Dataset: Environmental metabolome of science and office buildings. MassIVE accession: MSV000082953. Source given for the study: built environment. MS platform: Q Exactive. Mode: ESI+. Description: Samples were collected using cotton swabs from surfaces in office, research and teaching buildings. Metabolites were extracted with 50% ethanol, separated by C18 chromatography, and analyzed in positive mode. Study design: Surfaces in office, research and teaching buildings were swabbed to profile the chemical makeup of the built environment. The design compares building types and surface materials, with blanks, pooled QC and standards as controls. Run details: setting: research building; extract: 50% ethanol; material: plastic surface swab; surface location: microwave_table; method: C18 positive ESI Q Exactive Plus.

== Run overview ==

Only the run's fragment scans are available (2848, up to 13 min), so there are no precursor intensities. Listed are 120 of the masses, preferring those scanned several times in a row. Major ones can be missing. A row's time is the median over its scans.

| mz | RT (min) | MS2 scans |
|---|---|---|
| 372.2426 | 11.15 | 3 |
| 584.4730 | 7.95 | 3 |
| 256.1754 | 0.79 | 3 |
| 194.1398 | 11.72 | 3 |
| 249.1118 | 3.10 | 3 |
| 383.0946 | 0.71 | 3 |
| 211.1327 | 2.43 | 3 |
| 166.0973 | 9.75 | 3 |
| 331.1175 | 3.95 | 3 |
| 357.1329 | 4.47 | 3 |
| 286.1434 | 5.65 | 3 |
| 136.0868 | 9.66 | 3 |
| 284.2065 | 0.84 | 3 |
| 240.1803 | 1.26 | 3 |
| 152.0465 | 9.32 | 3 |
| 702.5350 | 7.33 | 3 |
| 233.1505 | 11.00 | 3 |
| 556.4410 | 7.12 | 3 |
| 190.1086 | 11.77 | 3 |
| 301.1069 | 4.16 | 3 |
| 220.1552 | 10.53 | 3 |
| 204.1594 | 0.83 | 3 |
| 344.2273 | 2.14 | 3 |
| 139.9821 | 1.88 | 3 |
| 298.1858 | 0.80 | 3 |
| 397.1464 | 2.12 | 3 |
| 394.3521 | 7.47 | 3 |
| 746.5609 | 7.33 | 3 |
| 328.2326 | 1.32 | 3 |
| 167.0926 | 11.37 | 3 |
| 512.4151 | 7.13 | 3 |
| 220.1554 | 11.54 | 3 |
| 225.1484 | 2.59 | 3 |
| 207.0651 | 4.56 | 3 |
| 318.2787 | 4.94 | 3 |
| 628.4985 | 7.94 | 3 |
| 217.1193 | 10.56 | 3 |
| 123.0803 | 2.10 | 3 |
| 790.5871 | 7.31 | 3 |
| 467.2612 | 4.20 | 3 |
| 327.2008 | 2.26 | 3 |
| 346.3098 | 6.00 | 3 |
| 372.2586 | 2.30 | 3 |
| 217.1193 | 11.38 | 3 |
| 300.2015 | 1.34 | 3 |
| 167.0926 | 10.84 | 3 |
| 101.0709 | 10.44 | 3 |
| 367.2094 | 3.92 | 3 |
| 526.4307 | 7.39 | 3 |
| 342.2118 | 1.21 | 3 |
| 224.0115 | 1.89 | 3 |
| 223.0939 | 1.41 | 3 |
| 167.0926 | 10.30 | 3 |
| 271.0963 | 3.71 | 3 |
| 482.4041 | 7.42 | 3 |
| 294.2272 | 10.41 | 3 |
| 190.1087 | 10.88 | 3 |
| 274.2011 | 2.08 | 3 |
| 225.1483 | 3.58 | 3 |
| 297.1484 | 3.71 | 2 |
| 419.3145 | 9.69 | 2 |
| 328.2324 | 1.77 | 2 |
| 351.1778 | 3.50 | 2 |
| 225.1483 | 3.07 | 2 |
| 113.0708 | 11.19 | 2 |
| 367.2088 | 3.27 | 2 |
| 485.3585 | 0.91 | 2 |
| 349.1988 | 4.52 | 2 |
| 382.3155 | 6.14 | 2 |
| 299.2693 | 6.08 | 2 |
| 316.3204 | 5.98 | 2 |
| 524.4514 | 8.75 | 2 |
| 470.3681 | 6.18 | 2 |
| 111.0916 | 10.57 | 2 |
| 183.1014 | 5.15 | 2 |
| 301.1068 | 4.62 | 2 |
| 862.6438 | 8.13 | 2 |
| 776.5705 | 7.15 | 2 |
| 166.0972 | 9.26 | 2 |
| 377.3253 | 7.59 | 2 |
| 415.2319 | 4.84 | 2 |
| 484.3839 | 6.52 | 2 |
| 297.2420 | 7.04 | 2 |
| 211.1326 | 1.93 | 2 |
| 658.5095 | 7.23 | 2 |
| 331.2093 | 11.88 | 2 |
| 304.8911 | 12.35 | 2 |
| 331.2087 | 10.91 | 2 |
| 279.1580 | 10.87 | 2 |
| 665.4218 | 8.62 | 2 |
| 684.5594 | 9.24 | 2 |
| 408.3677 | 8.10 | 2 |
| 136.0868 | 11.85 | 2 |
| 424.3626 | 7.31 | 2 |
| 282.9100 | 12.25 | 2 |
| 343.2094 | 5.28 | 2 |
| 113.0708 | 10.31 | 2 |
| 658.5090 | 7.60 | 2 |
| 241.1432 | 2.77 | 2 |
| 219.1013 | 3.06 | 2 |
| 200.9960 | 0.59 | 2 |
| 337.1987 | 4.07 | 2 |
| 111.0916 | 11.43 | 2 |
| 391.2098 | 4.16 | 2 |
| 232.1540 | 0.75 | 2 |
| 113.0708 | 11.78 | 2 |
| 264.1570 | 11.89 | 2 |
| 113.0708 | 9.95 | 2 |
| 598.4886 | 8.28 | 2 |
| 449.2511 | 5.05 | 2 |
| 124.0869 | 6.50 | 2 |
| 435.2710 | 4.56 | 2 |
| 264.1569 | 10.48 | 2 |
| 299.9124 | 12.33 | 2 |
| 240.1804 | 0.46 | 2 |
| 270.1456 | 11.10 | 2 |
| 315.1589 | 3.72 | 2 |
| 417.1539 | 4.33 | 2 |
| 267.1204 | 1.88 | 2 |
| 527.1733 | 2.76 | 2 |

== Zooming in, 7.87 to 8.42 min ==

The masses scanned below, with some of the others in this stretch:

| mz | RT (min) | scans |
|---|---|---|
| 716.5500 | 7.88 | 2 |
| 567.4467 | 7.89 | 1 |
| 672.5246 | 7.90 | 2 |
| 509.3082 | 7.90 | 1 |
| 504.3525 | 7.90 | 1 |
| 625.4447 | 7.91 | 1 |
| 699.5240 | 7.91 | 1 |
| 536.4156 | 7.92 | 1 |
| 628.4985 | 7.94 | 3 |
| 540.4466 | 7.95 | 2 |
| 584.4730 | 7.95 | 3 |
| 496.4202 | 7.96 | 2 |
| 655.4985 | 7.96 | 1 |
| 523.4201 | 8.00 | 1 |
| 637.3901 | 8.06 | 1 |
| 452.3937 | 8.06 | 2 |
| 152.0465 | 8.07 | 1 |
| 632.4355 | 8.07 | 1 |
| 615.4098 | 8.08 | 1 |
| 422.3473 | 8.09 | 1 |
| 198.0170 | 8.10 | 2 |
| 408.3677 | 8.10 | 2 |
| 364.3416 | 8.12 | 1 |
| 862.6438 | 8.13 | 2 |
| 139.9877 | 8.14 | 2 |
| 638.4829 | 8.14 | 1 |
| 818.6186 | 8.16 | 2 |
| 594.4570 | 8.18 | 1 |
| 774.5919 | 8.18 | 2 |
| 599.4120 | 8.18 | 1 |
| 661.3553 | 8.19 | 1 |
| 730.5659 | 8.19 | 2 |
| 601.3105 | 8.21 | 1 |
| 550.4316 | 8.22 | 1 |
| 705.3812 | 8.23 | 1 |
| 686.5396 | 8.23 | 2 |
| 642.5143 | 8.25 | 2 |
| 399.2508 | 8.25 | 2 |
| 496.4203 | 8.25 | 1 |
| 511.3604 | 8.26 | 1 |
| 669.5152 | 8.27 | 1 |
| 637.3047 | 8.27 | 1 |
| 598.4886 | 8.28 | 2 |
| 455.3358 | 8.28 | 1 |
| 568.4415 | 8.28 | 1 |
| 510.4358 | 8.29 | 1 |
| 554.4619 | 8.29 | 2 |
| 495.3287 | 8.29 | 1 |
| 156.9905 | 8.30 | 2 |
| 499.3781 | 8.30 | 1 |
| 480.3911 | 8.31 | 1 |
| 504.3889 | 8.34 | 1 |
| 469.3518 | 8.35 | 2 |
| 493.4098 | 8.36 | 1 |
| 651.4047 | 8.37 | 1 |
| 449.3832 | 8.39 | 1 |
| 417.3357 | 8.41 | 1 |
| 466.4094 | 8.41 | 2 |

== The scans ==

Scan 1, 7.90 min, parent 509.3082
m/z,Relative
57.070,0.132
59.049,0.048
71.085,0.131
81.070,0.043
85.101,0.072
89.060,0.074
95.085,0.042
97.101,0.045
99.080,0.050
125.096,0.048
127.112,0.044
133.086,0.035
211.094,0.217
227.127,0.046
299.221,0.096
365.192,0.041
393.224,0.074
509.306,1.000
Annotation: Ion formula probably C26H46NaO8+.
Assigned peaks: 509.306 C26H46NaO8+ precursor | 393.224 C20H34NaO6+ | 365.192 C18H30NaO6+ | 299.221 C17H31O4+ | 227.127 C12H19O4+ | 211.094 C9H16NaO4+ | 133.086 C6H13O3+ | 127.112 C8H15O+ | 125.096 C8H13O+ | 99.080 C6H11O+ | 97.101 C7H13+ | 95.085 C7H11+ | 89.060 C4H9O2+ | 85.101 C6H13+ | 81.070 C6H9+ | 71.085 C5H11+ | 59.049 C3H7O+ | 57.070 C4H9+

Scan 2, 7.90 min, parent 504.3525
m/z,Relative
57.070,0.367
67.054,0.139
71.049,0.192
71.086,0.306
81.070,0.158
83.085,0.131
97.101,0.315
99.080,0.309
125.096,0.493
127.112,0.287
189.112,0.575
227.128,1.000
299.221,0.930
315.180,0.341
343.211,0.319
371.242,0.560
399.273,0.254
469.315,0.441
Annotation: Ion formula probably C26H50NO8+.
Assigned peaks: 469.315 C26H45O7+ (H2O + NH3 lost) | 399.273 C22H39O6+ | 371.242 C20H35O6+ | 343.211 C18H31O6+ | 315.180 C16H27O6+ | 299.221 C17H31O4+ | 227.128 C12H19O4+ | 189.112 C9H17O4+ | 127.112 C8H15O+ | 125.096 C8H13O+ | 99.080 C6H11O+ | 97.101 C7H13+ | 83.085 C6H11+ | 81.070 C6H9+ | 71.086 C5H11+ | 71.049 C4H7O+ | 67.054 C5H7+ | 57.070 C4H9+

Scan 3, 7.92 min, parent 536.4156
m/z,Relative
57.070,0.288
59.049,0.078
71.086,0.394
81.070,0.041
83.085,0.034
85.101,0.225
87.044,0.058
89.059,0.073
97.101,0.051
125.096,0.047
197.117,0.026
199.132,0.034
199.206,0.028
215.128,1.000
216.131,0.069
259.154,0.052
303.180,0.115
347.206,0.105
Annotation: Ion formula probably C28H58NO8+. Another ion of the same compound would help confirm this.
Assigned peaks: 259.154 C13H23O5+ | 215.128 C11H19O4+ | 125.096 C8H13O+ | 97.101 C7H13+ | 87.044 C4H7O2+ | 85.101 C6H13+ | 81.070 C6H9+ | 71.086 C5H11+ | 59.049 C3H7O+ | 57.070 C4H9+

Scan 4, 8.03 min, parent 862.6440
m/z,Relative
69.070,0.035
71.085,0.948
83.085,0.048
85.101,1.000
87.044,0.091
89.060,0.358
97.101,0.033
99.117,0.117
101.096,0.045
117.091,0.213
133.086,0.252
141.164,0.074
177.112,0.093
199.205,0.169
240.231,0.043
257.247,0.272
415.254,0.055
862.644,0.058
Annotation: C43H92NO15+; most likely C43H88O15 as [M+NH4]+. No structure assigned.
Possible structures for C43H88O15 [M+NH4]+ (probability): CCCCCCCCCCCCOCC(C)OCC(C)OCC(C)OCCOCCOCCOCCOCCOCCOCCOCCOCCOCCOCCO (in silico) 0.15 | none of these 0.85
Assigned peaks: 862.644 C43H92NO15+ precursor | 415.254 C18H39O10+ | 257.247 C16H33O2+ | 240.231 C15H30NO+ | 199.205 C13H27O+ | 177.112 C8H17O4+ | 141.164 C10H21+ | 133.086 C6H13O3+ | 117.091 C6H13O2+ | 101.096 C6H13O+ | 99.117 C7H15+ | 89.060 C4H9O2+ | 87.044 C4H7O2+ | 85.101 C6H13+ | 83.085 C6H11+ | 71.085 C5H11+

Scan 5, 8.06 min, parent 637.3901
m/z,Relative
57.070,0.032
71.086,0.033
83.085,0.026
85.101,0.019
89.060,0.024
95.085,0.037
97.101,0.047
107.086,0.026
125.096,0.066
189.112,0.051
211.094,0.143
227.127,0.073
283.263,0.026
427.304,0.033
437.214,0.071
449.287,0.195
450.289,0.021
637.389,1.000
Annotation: Ion formula probably C33H58NaO10+.
Assigned peaks: 637.389 C33H58NaO10+ precursor | 449.287 C24H42NaO6+ | 437.214 C21H34NaO8+ | 427.304 C24H43O6+ | 283.263 C18H35O2+ | 227.127 C12H19O4+ | 211.094 C9H16NaO4+ | 189.112 C9H17O4+ | 125.096 C8H13O+ | 107.086 C8H11+ | 97.101 C7H13+ | 95.085 C7H11+ | 89.060 C4H9O2+ | 85.101 C6H13+ | 83.085 C6H11+ | 71.086 C5H11+ | 57.070 C4H9+

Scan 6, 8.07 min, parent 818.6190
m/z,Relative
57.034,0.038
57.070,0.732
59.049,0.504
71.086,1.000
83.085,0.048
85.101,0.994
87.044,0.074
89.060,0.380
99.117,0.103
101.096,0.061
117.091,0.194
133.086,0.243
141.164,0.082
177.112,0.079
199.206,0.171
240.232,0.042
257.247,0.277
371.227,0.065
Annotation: C41H88NO14+; most likely C41H84O14 as [M+NH4]+. No structure assigned.
Possible structures for C41H84O14 [M+NH4]+ (probability): CCCCCCCCCCOCC(C)OCC(C)OCC(C)OCC(C)OCC(C)OCCOCCOCCOCCOCCOCCOCCOCCO (in silico) 0.21 | none of these 0.79
Assigned peaks: 371.227 C16H35O9+ | 257.247 C16H33O2+ | 240.232 C15H30NO+ | 199.206 C13H27O+ | 177.112 C8H17O4+ | 141.164 C10H21+ | 133.086 C6H13O3+ | 117.091 C6H13O2+ | 101.096 C6H13O+ | 99.117 C7H15+ | 89.060 C4H9O2+ | 87.044 C4H7O2+ | 85.101 C6H13+ | 83.085 C6H11+ | 71.086 C5H11+ | 59.049 C3H7O+ | 57.070 C4H9+

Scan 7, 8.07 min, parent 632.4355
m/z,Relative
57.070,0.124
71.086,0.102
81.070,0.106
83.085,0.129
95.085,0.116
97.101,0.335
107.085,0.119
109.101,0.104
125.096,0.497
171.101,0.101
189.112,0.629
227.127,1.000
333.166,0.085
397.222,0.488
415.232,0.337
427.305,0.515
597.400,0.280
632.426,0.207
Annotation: Ion formula probably C33H62NO10+.
Assigned peaks: 597.400 C33H57O9+ (H2O + NH3 lost) | 427.305 C24H43O6+ | 415.232 C21H35O8+ | 227.127 C12H19O4+ | 189.112 C9H17O4+ | 171.101 C9H15O3+ | 125.096 C8H13O+ | 109.101 C8H13+ | 107.085 C8H11+ | 97.101 C7H13+ | 95.085 C7H11+ | 83.085 C6H11+ | 81.070 C6H9+ | 71.086 C5H11+ | 57.070 C4H9+

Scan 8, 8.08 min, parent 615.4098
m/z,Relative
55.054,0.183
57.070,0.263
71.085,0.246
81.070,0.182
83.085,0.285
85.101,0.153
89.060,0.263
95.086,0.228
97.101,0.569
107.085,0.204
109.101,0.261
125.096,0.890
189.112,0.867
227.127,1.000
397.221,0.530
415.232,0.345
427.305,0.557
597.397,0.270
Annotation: Ion formula probably C33H59O10+.
Assigned peaks: 427.305 C24H43O6+ | 415.232 C21H35O8+ | 397.221 C21H33O7+ | 227.127 C12H19O4+ | 189.112 C9H17O4+ | 125.096 C8H13O+ | 109.101 C8H13+ | 107.085 C8H11+ | 97.101 C7H13+ | 95.086 C7H11+ | 89.060 C4H9O2+ | 85.101 C6H13+ | 83.085 C6H11+ | 81.070 C6H9+ | 71.085 C5H11+ | 57.070 C4H9+ | 55.054 C4H7+

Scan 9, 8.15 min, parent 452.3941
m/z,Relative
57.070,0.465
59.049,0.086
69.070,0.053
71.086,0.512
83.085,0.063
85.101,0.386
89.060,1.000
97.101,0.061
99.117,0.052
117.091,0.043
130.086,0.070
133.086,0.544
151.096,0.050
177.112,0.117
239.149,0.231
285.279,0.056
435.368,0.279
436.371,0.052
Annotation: Tentatively CCCCCCCCCCCCCCOCCOCCOCCOCCOCCO or a related isomer (C24H50O6, [M+NH4]+).
Assigned peaks: 435.368 C24H51O6+ (NH3 lost) | 239.149 C10H23O6+ | 151.096 C6H15O4+ | 117.091 C6H13O2+ | 99.117 C7H15+ | 97.101 C7H13+ | 85.101 C6H13+ | 83.085 C6H11+ | 71.086 C5H11+ | 69.070 C5H9+ | 59.049 C3H7O+ | 57.070 C4H9+

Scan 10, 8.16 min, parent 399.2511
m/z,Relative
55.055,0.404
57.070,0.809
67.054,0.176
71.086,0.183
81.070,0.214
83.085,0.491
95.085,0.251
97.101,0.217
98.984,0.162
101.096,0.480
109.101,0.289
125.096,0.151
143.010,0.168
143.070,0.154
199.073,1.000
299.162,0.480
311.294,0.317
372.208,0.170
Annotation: Tentatively Tri(butoxyethyl)phosphate, CCCCOCCOP(=O)(OCCOCCCC)OCCOCCCC (C18H39O7P, [M+H]+).
Possible structures for C18H39O7P [M+H]+ (probability): Tri(butoxyethyl)phosphate, CCCCOCCOP(=O)(OCCOCCCC)OCCOCCCC 0.67 | tris[2-(2-methylpropoxy)ethyl] phosphate, CC(C)COCCOP(=O)(OCCOCC(C)C)OCCOCC(C)C 0.03 | tris(2-butan-2-yloxyethyl) phosphate, CCC(C)OCCOP(=O)(OCCOC(C)CC)OCCOC(C)CC 0.03 | none of these 0.27
Assigned peaks: 299.162 C12H28O6P+ | 199.073 C6H16O5P+ | 143.070 C7H11O3+ | 143.010 C2H8O5P+ | 125.096 C8H13O+ | 109.101 C8H13+ | 101.096 C6H13O+ | 98.984 H4O4P+ | 97.101 C7H13+ | 95.085 C7H11+ | 83.085 C6H11+ | 81.070 C6H9+ | 71.086 C5H11+ | 67.054 C5H7+ | 57.070 C4H9+ | 55.055 C4H7+

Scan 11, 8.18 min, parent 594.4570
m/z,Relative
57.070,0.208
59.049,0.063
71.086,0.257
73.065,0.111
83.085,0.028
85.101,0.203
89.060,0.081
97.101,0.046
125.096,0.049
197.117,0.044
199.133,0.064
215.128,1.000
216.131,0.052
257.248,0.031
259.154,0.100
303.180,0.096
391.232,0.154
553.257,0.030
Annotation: C31H64NO9+; most likely C31H60O9 as [M+NH4]+. No structure assigned.
Assigned peaks: 303.180 C15H27O6+ | 259.154 C13H23O5+ | 215.128 C11H19O4+ | 199.133 C11H19O3+ | 197.117 C11H17O3+ | 125.096 C8H13O+ | 97.101 C7H13+ | 85.101 C6H13+ | 73.065 C4H9O+ | 71.086 C5H11+ | 59.049 C3H7O+ | 57.070 C4H9+

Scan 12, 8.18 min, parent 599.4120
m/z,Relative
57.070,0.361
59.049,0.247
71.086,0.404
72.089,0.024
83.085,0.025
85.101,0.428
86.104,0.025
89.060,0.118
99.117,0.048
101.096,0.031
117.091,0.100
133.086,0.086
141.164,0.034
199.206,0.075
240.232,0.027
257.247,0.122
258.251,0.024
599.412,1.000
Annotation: Comes out with scan 11, and together they fit one molecule, C31H60O9, as [M+NH4]+ there and [M+Na]+ here. The ion is then C31H60NaO9+.
Assigned peaks: 599.412 C31H60NaO9+ precursor | 257.247 C16H33O2+ | 199.206 C13H27O+ | 141.164 C10H21+ | 117.091 C6H13O2+ | 101.096 C6H13O+ | 99.117 C7H15+ | 85.101 C6H13+ | 83.085 C6H11+ | 71.086 C5H11+ | 59.049 C3H7O+ | 57.070 C4H9+

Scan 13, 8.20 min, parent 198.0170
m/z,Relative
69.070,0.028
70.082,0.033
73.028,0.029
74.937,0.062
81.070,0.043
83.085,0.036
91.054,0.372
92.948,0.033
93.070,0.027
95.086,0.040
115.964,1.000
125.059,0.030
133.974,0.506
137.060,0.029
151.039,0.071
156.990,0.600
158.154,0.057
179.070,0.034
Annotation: No formula scored well. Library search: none.

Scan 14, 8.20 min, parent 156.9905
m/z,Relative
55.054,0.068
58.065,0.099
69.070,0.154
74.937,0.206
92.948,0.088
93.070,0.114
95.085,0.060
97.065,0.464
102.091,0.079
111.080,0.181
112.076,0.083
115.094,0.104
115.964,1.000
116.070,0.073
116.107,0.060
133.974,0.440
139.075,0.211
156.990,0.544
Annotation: Reads as inorganic or metal-containing ion. A better scan would help confirm this.

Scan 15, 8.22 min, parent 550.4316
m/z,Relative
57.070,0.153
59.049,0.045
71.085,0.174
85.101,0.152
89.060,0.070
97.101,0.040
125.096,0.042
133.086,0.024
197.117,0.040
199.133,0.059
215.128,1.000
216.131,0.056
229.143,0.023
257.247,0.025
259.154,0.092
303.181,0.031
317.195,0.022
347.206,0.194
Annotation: Ion formula probably C29H60NO8+. Another ion of the same compound would help confirm this.
Assigned peaks: 259.154 C13H23O5+ | 215.128 C11H19O4+ | 199.133 C11H19O3+ | 125.096 C8H13O+ | 85.101 C6H13+ | 71.085 C5H11+ | 59.049 C3H7O+ | 57.070 C4H9+

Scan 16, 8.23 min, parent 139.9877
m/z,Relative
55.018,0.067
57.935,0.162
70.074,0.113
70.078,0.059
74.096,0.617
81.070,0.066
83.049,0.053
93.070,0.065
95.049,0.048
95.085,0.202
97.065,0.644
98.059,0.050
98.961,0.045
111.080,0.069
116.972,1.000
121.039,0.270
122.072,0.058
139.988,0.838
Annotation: Reads as inorganic or metal-containing ion. A better scan would help confirm this.

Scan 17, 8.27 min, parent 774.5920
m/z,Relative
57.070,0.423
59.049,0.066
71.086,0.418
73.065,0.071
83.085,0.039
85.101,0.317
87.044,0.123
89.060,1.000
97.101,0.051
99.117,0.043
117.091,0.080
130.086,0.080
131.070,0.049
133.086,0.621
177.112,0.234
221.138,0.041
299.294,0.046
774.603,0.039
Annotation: C39H84NO13+; most likely C39H80O13 as [M+NH4]+. No structure assigned.
Possible structures for C39H80O13 [M+NH4]+ (probability): CCCCCCCCCCCCCCCOCCOCCOCCOCCOCCOCCOCCOCCOCCOCCOCCOCCO 0.08 | CCCCCCCCCCCCCOCC(C)OCC(C)OCCOCCOCCOCCOCCOCCOCCOCCOCCOCCO (in silico) 0.03 | CCCCCCCCCCCCOCC(C)OCC(C)OCC(C)OCCOCCOCCOCCOCCOCCOCCOCCOCCO (in silico) 0.03 | none of these 0.86
Assigned peaks: 299.294 C19H39O2+ | 221.138 C10H21O5+ | 177.112 C8H17O4+ | 133.086 C6H13O3+ | 131.070 C6H11O3+ | 117.091 C6H13O2+ | 99.117 C7H15+ | 97.101 C7H13+ | 89.060 C4H9O2+ | 87.044 C4H7O2+ | 85.101 C6H13+ | 73.065 C4H9O+ | 71.086 C5H11+ | 59.049 C3H7O+ | 57.070 C4H9+

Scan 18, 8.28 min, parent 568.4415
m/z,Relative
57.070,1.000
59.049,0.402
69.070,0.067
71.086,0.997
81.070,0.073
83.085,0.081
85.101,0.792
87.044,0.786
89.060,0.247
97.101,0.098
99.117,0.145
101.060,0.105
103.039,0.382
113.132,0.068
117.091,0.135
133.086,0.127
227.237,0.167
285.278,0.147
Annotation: C29H62NO9+; most likely C29H58O9 as [M+NH4]+. No structure assigned.
Assigned peaks: 285.278 C18H37O2+ | 227.237 C15H31O+ | 133.086 C6H13O3+ | 117.091 C6H13O2+ | 113.132 C8H17+ | 103.039 C4H7O3+ | 101.060 C5H9O2+ | 99.117 C7H15+ | 97.101 C7H13+ | 89.060 C4H9O2+ | 87.044 C4H7O2+ | 85.101 C6H13+ | 83.085 C6H11+ | 81.070 C6H9+ | 71.086 C5H11+ | 69.070 C5H9+ | 59.049 C3H7O+ | 57.070 C4H9+

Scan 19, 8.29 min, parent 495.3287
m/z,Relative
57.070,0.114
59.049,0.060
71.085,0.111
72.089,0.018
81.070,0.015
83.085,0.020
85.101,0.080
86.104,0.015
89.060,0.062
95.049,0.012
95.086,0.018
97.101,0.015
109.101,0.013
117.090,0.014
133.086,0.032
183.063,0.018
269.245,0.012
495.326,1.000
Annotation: Tentatively CCCCCCCCCCCC(=O)OC(CO)COC(=O)CCCCCCCC(=O)OCC or a related isomer (C26H48O7, [M+Na]+). Class: Glycerolipids. Another ion of the same compound would help confirm this.
Assigned peaks: 495.326 C26H48NaO7+ precursor | 183.063 C7H12NaO4+ | 117.090 C6H13O2+ | 109.101 C8H13+ | 97.101 C7H13+ | 95.086 C7H11+ | 95.049 C6H7O+ | 85.101 C6H13+ | 83.085 C6H11+ | 81.070 C6H9+ | 71.085 C5H11+ | 59.049 C3H7O+ | 57.070 C4H9+

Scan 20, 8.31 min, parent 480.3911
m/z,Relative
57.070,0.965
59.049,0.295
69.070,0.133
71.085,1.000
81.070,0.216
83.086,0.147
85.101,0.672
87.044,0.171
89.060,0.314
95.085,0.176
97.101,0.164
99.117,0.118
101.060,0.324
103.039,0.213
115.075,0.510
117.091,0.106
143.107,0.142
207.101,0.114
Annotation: C25H54NO7+; most likely C25H50O7 as [M+NH4]+. No structure assigned. A better scan would help confirm this.
Possible structures for C25H50O7 [M+NH4]+ (probability): CCCCCCCCCCCCCOCCOCCOCCOCCOCCC(=O)OC 0.14 | none of these 0.86
Assigned peaks: 207.101 C12H15O3+ | 143.107 C8H15O2+ | 117.091 C6H13O2+ | 115.075 C6H11O2+ | 103.039 C4H7O3+ | 101.060 C5H9O2+ | 99.117 C7H15+ | 97.101 C7H13+ | 95.085 C7H11+ | 87.044 C4H7O2+ | 85.101 C6H13+ | 83.086 C6H11+ | 81.070 C6H9+ | 71.085 C5H11+ | 69.070 C5H9+ | 59.049 C3H7O+ | 57.070 C4H9+

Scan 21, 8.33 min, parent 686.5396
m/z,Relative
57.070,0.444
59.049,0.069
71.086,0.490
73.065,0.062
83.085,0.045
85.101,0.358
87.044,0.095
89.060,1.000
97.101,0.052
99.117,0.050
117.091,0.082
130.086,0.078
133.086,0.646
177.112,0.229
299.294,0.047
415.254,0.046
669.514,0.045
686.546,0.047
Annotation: Tentatively CCCCCCCCCCCCCCCOCCOCCOCCOCCOCCOCCOCCOCCOCCOCCO or a related isomer (C35H72O11, [M+NH4]+). Class: Organooxygen compounds.
Possible structures for C35H72O11 [M+NH4]+ (probability): CCCCCCCCCCCCCCCOCCOCCOCCOCCOCCOCCOCCOCCOCCOCCO 0.40 | none of these 0.60
Assigned peaks: 686.546 C35H76NO11+ precursor | 669.514 C35H73O11+ (NH3 lost) | 415.254 C18H39O10+ | 299.294 C19H39O2+ | 177.112 C8H17O4+ | 133.086 C6H13O3+ | 117.091 C6H13O2+ | 99.117 C7H15+ | 97.101 C7H13+ | 89.060 C4H9O2+ | 87.044 C4H7O2+ | 85.101 C6H13+ | 83.085 C6H11+ | 73.065 C4H9O+ | 71.086 C5H11+ | 59.049 C3H7O+ | 57.070 C4H9+

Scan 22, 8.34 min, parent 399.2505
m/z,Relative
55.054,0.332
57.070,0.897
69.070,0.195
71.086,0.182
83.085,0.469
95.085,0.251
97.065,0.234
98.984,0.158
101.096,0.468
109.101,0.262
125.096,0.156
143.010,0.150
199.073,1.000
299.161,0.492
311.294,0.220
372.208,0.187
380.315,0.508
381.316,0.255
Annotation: Likely Tri(butoxyethyl)phosphate, CCCCOCCOP(=O)(OCCOCCCC)OCCOCCCC (C18H39O7P, [M+H]+).
Possible structures for C18H39O7P [M+H]+ (probability): Tri(butoxyethyl)phosphate, CCCCOCCOP(=O)(OCCOCCCC)OCCOCCCC 0.79 | none of these 0.21
Assigned peaks: 299.161 C12H28O6P+ (*OP(=O)(OCCOCCCC)OCCOCCCC) | 199.073 C6H16O5P+ | 143.010 C2H8O5P+ | 125.096 C8H13O+ | 109.101 C8H13+ | 101.096 C6H13O+ (*CCOCCCC) | 98.984 H4O4P+ | 97.065 C6H9O+ | 95.085 C7H11+ | 83.085 C6H11+ | 71.086 C5H11+ | 69.070 C5H9+ | 57.070 C4H9+ (*CCCC) | 55.054 C4H7+

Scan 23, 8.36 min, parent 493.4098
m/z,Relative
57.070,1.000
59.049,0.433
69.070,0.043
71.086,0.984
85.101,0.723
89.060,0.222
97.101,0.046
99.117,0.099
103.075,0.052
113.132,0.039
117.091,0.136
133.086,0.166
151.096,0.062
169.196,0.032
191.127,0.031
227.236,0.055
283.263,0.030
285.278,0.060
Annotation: Ion formula probably C27H57O7+.
Assigned peaks: 285.278 C18H37O2+ | 227.236 C15H31O+ | 151.096 C6H15O4+ | 117.091 C6H13O2+ | 103.075 C5H11O2+ | 99.117 C7H15+ | 97.101 C7H13+ | 85.101 C6H13+ | 71.086 C5H11+ | 69.070 C5H9+ | 59.049 C3H7O+ | 57.070 C4H9+

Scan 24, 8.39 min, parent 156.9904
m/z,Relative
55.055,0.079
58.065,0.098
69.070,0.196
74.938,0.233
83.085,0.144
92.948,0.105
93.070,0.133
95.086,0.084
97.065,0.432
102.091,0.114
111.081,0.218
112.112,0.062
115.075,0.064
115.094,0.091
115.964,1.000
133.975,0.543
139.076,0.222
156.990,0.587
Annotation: No formula scored well. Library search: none.

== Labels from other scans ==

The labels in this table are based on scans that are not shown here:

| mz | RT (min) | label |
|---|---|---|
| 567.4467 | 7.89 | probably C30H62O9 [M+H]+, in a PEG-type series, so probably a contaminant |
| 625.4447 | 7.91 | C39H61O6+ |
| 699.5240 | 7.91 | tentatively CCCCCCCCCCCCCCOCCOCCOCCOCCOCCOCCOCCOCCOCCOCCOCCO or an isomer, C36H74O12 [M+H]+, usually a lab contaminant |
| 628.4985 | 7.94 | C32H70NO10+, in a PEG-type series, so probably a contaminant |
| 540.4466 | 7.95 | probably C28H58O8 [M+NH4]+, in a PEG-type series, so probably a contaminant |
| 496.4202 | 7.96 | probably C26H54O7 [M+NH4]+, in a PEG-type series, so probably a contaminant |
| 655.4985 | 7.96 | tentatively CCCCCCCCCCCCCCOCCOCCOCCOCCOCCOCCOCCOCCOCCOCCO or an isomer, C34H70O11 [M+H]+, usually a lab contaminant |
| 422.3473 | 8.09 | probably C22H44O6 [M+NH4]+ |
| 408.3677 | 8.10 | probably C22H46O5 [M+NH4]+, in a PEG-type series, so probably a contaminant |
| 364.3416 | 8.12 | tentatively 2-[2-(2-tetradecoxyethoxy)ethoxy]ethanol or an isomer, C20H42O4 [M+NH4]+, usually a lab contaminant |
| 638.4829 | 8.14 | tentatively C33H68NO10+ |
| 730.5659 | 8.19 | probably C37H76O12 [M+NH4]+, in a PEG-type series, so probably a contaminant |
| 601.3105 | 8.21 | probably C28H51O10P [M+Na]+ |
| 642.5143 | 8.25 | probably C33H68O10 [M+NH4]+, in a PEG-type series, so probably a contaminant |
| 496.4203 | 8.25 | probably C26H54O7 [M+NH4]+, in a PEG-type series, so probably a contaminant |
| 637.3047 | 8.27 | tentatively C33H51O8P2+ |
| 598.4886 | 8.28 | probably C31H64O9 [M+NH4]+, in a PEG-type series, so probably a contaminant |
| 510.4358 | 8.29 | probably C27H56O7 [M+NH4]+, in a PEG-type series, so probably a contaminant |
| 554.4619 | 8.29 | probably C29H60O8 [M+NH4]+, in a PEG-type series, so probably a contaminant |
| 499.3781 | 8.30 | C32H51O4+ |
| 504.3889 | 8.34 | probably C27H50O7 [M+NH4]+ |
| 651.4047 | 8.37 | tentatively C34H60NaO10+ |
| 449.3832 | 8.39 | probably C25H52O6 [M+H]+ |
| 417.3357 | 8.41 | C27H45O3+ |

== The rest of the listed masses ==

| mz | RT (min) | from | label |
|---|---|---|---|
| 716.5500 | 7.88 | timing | probably [M+NH4]+ of the molecule that gives 699.5240 (C36H74O12), usually a lab contaminant |
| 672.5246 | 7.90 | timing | probably [M+NH4]+ of the molecule that gives 655.4985 (C34H70O11), usually a lab contaminant |
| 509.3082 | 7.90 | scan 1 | tentatively C26H46NaO8+ |
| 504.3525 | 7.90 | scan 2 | tentatively C26H50NO8+ |
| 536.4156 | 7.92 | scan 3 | tentatively C28H58NO8+ |
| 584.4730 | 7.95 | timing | probably [M+NH4]+ of the molecule that gives 567.4467 (C30H62O9), in a PEG-type series, so probably a contaminant |
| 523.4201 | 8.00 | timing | probably [M+H]+ of the molecule that gives 540.4466 (C28H58O8), in a PEG-type series, so probably a contaminant |
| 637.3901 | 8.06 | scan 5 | tentatively C33H58NaO10+ |
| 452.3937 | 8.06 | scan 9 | tentatively CCCCCCCCCCCCCCOCCOCCOCCOCCOCCO or an isomer, C24H50O6 [M+NH4]+, usually a lab contaminant |
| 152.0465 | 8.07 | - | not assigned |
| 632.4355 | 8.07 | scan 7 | tentatively C33H62NO10+ |
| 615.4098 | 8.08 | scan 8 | tentatively C33H59O10+ |
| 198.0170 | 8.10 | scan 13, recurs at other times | not assigned (perhaps background, or a peak's tail) |
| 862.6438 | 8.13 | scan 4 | probably C43H88O15 [M+NH4]+, in a PEG-type series, so probably a contaminant |
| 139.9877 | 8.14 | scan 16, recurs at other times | probably an inorganic or metal-containing ion (perhaps background, or a peak's tail) |
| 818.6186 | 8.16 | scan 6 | probably C41H84O14 [M+NH4]+, in a PEG-type series, so probably a contaminant |
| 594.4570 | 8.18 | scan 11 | probably C31H60O9 [M+NH4]+ |
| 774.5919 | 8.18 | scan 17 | probably C39H80O13 [M+NH4]+, in a PEG-type series, so probably a contaminant |
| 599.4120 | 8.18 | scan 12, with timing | probably [M+Na]+ of the molecule that gives 594.4570 (C31H60O9) |
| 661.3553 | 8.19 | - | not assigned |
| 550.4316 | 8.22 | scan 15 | tentatively C29H60NO8+ |
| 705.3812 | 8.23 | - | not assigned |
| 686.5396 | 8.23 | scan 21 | tentatively CCCCCCCCCCCCCCCOCCOCCOCCOCCOCCOCCOCCOCCOCCOCCO or an isomer, C35H72O11 [M+NH4]+, usually a lab contaminant |
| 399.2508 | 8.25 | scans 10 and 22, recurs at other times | likely Tri(butoxyethyl)phosphate, C18H39O7P [M+H]+, usually a lab contaminant (perhaps background, or a peak's tail) |
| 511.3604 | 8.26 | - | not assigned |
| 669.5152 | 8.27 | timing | probably [M+H]+ of the molecule that gives 686.5396 (C35H72O11), usually a lab contaminant |
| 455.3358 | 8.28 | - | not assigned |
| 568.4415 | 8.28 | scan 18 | probably C29H58O9 [M+NH4]+ |
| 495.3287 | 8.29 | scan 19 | tentatively CCCCCCCCCCCC(=O)OC(CO)COC(=O)CCCCCCCC(=O)OCC or an isomer, C26H48O7 [M+Na]+ |
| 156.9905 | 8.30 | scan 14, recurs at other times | probably an inorganic or metal-containing ion (perhaps background, or a peak's tail) |
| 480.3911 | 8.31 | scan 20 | probably C25H50O7 [M+NH4]+ |
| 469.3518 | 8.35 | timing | probably [M+H-H2O]+ of the molecule that gives 504.3889 (C27H50O7) |
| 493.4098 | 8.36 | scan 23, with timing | probably [M+H]+ of the molecule that gives 510.4358 (C27H56O7), in a PEG-type series, so probably a contaminant |
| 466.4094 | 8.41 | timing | probably [M+NH4]+ of the molecule that gives 449.3832 (C25H52O6) |

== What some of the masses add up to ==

- At 7.89 min, 2 masses probably come from one molecule, C30H62O9, in a PEG-type series, so probably a contaminant: 567.4467 [M+H]+ and 584.4730 [M+NH4]+.
- At 7.91 min, 2 masses probably come from one molecule, tentatively CCCCCCCCCCCCCCOCCOCCOCCOCCOCCOCCOCCOCCOCCOCCOCCO or an isomer (C36H74O12), usually a lab contaminant: 699.5240 [M+H]+ and 716.5500 [M+NH4]+.
- At 7.95 min, 2 masses probably come from one molecule, C28H58O8, in a PEG-type series, so probably a contaminant: 540.4466 [M+NH4]+ and 523.4201 [M+H]+.
- At 7.96 min, 2 masses probably come from one molecule, tentatively CCCCCCCCCCCCCCOCCOCCOCCOCCOCCOCCOCCOCCOCCOCCO or an isomer (C34H70O11), usually a lab contaminant: 655.4985 [M+H]+ and 672.5246 [M+NH4]+.
- At 8.18 min, 2 masses probably come from one molecule, C31H60O9: 594.4570 [M+NH4]+ and 599.4120 [M+Na]+.
- At 8.23 min, 2 masses probably come from one molecule, tentatively CCCCCCCCCCCCCCCOCCOCCOCCOCCOCCOCCOCCOCCOCCOCCO or an isomer (C35H72O11), usually a lab contaminant: 686.5396 [M+NH4]+ and 669.5152 [M+H]+.
- At 8.29 min, 2 masses probably come from one molecule, C27H56O7, in a PEG-type series, so probably a contaminant: 510.4358 [M+NH4]+ and 493.4098 [M+H]+.
- At 8.34 min, 2 masses probably come from one molecule, C27H50O7: 504.3889 [M+NH4]+ and 469.3518 [M+H-H2O]+.
- At 8.39 min, 2 masses probably come from one molecule, C25H52O6: 449.3832 [M+H]+ and 466.4094 [M+NH4]+.